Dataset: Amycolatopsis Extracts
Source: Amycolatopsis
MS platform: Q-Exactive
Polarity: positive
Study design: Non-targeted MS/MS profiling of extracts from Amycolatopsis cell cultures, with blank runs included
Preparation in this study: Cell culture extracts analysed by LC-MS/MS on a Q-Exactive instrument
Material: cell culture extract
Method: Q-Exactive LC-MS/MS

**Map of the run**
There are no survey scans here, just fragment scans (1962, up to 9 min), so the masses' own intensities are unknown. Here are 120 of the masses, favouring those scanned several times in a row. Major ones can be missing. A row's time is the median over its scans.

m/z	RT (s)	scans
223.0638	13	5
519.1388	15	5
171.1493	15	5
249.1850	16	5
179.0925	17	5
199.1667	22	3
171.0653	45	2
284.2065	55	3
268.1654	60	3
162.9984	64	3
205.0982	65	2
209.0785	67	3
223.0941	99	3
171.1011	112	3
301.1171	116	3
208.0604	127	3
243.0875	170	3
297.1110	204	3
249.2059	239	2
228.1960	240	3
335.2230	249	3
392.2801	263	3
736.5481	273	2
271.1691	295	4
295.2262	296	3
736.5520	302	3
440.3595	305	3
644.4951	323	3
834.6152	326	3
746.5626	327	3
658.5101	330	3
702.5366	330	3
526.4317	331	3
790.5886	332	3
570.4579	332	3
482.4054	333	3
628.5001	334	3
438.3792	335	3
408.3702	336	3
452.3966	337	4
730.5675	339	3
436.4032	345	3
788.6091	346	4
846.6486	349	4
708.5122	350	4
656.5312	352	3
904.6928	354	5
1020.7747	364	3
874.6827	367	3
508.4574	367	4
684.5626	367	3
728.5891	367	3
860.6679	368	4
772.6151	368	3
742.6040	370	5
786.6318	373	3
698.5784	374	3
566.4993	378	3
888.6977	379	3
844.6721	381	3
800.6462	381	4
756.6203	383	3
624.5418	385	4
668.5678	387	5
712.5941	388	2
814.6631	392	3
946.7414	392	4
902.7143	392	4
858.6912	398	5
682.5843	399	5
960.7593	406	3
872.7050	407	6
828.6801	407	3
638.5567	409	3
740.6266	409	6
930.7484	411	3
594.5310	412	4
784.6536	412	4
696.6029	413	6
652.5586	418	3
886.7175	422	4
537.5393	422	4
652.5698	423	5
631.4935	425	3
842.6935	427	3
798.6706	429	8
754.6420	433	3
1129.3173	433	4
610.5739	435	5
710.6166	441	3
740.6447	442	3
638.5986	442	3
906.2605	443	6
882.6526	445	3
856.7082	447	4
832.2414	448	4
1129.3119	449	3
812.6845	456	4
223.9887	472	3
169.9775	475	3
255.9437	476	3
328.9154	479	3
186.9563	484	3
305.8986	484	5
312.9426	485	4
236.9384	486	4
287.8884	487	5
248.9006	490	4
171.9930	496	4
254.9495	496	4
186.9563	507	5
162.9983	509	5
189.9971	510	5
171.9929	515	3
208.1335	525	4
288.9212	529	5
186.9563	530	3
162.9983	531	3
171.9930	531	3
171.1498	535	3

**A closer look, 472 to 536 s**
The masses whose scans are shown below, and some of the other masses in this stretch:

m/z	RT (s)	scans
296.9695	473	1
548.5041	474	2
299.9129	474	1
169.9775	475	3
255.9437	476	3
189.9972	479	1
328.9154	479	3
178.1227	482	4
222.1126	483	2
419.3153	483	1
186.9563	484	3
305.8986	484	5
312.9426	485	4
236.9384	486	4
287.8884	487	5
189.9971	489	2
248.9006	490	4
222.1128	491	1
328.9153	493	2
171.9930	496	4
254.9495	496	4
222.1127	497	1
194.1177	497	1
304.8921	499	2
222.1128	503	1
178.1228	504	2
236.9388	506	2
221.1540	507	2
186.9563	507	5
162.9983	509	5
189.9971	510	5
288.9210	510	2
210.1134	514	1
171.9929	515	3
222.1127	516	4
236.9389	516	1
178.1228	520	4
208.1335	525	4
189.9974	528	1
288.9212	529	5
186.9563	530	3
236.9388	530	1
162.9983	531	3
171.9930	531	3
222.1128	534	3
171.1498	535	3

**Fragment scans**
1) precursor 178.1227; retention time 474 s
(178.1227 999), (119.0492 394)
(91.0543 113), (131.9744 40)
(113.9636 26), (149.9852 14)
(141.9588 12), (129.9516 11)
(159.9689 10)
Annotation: Fragments: 119.0492 C8H7O+, 91.0543 C7H7+. Composition C11H16NO+; not identified further.
Candidates for C11H16NO [M]+, with the chance of each:
0.12 [(E)-2-(4-hydroxyphenyl)ethenyl]-trimethylazanium, C[N+](C)(C)C=Cc1ccc(O)cc1
0.10 trimethyl(phenacyl)azanium, C[N+](C)(C)CC(=O)c1ccccc1
0.06 trimethyl-(4-methylbenzoyl)azanium, Cc1ccc(C(=O)[N+](C)(C)C)cc1
0.05 (2-formylphenyl)methyl-trimethylazanium, C[N+](C)(C)Cc1ccccc1C=O
0.67 something else

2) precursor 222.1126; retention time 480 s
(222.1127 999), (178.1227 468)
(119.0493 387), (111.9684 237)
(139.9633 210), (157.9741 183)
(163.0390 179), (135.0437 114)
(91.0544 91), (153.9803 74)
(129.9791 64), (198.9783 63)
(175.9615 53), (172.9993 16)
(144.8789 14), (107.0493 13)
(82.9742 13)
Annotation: Fragments: 178.1227 C11H16NO+, 163.0390 C9H7O3+, 135.0437 C8H7O2+, 119.0493 C8H7O+. Composition C12H16NO3+; not identified further.

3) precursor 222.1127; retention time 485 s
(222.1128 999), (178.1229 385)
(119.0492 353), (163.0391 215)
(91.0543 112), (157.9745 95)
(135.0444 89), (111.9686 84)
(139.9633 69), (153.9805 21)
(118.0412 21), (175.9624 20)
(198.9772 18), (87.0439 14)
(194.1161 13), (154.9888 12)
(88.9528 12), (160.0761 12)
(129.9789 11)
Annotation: Peaks explained: 178.1229 C11H16NO+, 163.0391 C9H7O3+, 119.0492 C8H7O+. Composition C12H16NO3+; not identified further.

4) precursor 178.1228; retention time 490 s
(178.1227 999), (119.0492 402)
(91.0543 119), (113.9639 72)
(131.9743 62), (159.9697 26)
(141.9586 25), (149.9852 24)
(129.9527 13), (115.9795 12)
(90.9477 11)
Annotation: Composition C11H16NO+; not identified further.
Candidates for C11H16NO [M]+, with the chance of each:
0.12 [(E)-2-(4-hydroxyphenyl)ethenyl]-trimethylazanium, C[N+](C)(C)C=Cc1ccc(O)cc1
0.10 trimethyl(phenacyl)azanium, C[N+](C)(C)CC(=O)c1ccccc1
0.06 trimethyl-(4-methylbenzoyl)azanium, Cc1ccc(C(=O)[N+](C)(C)C)cc1
0.05 (2-formylphenyl)methyl-trimethylazanium, C[N+](C)(C)Cc1ccccc1C=O
0.67 something else

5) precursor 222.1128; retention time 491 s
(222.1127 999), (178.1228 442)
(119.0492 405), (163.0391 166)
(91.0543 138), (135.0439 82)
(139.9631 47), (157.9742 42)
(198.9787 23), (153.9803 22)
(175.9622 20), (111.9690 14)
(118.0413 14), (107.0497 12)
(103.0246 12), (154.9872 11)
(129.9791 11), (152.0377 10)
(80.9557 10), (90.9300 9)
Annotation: Composition C12H16NO3+; not identified further.

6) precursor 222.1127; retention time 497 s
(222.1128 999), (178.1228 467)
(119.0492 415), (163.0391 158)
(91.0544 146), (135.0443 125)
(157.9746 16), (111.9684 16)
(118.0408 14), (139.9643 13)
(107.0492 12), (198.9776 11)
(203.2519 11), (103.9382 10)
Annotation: Fragment formulas: 178.1228 C11H16NO+, 163.0391 C9H7O3+, 119.0492 C8H7O+. Composition C12H16NO3+; not identified further.

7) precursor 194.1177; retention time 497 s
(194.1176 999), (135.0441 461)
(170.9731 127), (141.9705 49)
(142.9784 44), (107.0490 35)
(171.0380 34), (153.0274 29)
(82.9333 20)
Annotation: Precursor loses C3H9N to 135.0441. Composition C11H16NO2+; not identified further. A better scan would help confirm this.

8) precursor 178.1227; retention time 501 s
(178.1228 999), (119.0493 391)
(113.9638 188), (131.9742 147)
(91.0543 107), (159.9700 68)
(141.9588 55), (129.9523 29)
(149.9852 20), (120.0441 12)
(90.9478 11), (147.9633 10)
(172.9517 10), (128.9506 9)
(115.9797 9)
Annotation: Assigned ions: 119.0493 C8H7O+, 91.0543 C7H7+. Composition C11H16NO+; not identified further.
Candidates for C11H16NO [M]+, with the chance of each:
0.23 (2-formylphenyl)methyl-trimethylazanium, C[N+](C)(C)Cc1ccccc1C=O
0.12 trimethyl(phenacyl)azanium, C[N+](C)(C)CC(=O)c1ccccc1
0.09 (4-formylphenyl)methyl-trimethylazanium, C[N+](C)(C)Cc1ccc(C=O)cc1
0.04 trimethyl-(4-methylbenzoyl)azanium, Cc1ccc(C(=O)[N+](C)(C)C)cc1
0.03 (3-formylphenyl)methyl-trimethylazanium, C[N+](C)(C)Cc1cccc(C=O)c1
0.49 something else

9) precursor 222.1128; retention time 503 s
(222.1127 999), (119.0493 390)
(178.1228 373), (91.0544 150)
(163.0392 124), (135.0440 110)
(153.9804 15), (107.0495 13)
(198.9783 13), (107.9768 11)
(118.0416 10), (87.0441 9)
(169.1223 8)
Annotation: Composition C12H16NO3+; not identified further.

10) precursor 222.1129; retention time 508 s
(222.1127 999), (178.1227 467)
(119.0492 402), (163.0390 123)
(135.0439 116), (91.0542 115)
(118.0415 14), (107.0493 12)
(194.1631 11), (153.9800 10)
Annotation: Peaks explained: 178.1227 C11H16NO+, 163.0390 C9H7O3+, 119.0492 C8H7O+. Composition C12H16NO3+; not identified further.

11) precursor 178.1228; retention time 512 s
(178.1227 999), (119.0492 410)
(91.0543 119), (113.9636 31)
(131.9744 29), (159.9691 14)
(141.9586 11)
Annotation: Fragments: 119.0492 C8H7O+, 91.0543 C7H7+. Composition C11H16NO+; not identified further.
Candidates for C11H16NO [M]+, with the chance of each:
0.15 trimethyl(phenacyl)azanium, C[N+](C)(C)CC(=O)c1ccccc1
0.85 something else

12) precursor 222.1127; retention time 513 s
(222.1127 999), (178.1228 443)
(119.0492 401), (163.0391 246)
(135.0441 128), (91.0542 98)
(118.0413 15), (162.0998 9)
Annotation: Peaks explained: 178.1228 C11H16NO+, 163.0391 C9H7O3+, 135.0441 C8H7O2+, 119.0492 C8H7O+, 91.0542 C7H7+. Composition C12H16NO3+; not identified further.

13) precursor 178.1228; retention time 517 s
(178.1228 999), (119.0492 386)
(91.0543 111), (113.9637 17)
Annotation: Composition C11H16NO+; not identified further.
Candidates for C11H16NO [M]+, with the chance of each:
0.14 trimethyl(phenacyl)azanium, C[N+](C)(C)CC(=O)c1ccccc1
0.09 (2-formylphenyl)methyl-trimethylazanium, C[N+](C)(C)Cc1ccccc1C=O
0.07 trimethyl-(4-methylbenzoyl)azanium, Cc1ccc(C(=O)[N+](C)(C)C)cc1
0.06 [(E)-2-(4-hydroxyphenyl)ethenyl]-trimethylazanium, C[N+](C)(C)C=Cc1ccc(O)cc1
0.64 something else

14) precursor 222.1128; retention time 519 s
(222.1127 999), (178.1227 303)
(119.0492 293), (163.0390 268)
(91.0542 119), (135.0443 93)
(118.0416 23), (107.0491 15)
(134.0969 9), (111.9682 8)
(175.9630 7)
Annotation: Fragment formulas: 178.1227 C11H16NO+, 163.0390 C9H7O3+, 119.0492 C8H7O+, 91.0542 C7H7+. Composition C12H16NO3+; not identified further.

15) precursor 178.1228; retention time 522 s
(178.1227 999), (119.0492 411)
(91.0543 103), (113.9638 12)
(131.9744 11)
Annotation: Composition C11H16NO+; not identified further.
Candidates for C11H16NO [M]+, with the chance of each:
0.15 trimethyl(phenacyl)azanium, C[N+](C)(C)CC(=O)c1ccccc1
0.85 something else

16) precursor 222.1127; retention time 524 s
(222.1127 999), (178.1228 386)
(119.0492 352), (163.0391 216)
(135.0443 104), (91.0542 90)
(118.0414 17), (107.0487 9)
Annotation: Composition C12H16NO3+; not identified further.

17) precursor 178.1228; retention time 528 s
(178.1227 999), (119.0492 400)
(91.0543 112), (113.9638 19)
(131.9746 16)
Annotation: Composition C11H16NO+; not identified further.
Candidates for C11H16NO [M]+, with the chance of each:
0.15 trimethyl(phenacyl)azanium, C[N+](C)(C)CC(=O)c1ccccc1
0.85 something else

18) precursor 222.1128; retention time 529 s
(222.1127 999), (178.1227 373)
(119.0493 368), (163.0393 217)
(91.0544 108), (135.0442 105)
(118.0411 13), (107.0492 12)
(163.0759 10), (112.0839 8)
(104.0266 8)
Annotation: Composition C12H16NO3+; not identified further.

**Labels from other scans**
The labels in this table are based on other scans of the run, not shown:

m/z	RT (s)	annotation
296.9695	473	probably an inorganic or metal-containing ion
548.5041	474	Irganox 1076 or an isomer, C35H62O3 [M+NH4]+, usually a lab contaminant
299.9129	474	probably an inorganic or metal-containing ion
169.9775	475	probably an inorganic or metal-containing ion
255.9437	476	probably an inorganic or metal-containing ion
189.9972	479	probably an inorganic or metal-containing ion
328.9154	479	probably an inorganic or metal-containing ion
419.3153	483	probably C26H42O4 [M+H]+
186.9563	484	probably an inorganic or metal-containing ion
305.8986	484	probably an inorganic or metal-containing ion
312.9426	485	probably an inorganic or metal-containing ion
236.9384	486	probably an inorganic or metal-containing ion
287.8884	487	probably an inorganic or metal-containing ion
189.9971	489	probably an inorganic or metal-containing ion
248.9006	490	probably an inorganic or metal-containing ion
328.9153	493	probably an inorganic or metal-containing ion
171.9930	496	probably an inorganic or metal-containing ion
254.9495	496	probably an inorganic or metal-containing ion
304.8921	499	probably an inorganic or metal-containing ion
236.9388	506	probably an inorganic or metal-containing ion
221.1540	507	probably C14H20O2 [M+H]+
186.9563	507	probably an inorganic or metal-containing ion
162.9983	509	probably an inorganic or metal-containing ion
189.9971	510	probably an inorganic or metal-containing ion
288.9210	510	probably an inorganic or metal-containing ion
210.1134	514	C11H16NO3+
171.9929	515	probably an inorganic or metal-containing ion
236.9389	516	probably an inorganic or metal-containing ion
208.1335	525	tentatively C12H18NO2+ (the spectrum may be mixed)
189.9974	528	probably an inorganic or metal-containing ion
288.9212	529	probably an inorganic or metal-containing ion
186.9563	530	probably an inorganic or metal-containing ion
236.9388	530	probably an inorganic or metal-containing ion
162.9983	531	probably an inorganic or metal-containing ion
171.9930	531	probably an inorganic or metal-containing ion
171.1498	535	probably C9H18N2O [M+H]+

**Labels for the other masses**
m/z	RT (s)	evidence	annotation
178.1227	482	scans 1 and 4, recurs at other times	C11H16NO+ (perhaps background, or a peak's tail)
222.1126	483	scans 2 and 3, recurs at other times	C12H16NO3+ (perhaps background, or a peak's tail)
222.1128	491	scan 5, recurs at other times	C12H16NO3+ (perhaps background, or a peak's tail)
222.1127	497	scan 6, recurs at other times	C12H16NO3+ (perhaps background, or a peak's tail)
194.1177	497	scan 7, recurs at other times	probably C11H16NO2+ (perhaps background, or a peak's tail)
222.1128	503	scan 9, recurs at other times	C12H16NO3+ (perhaps background, or a peak's tail)
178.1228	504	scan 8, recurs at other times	C11H16NO+ (perhaps background, or a peak's tail)
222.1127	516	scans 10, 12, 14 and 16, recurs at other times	C12H16NO3+ (perhaps background, or a peak's tail)
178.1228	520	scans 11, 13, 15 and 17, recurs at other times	C11H16NO+ (perhaps background, or a peak's tail)
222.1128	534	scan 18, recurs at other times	C12H16NO3+ (perhaps background, or a peak's tail)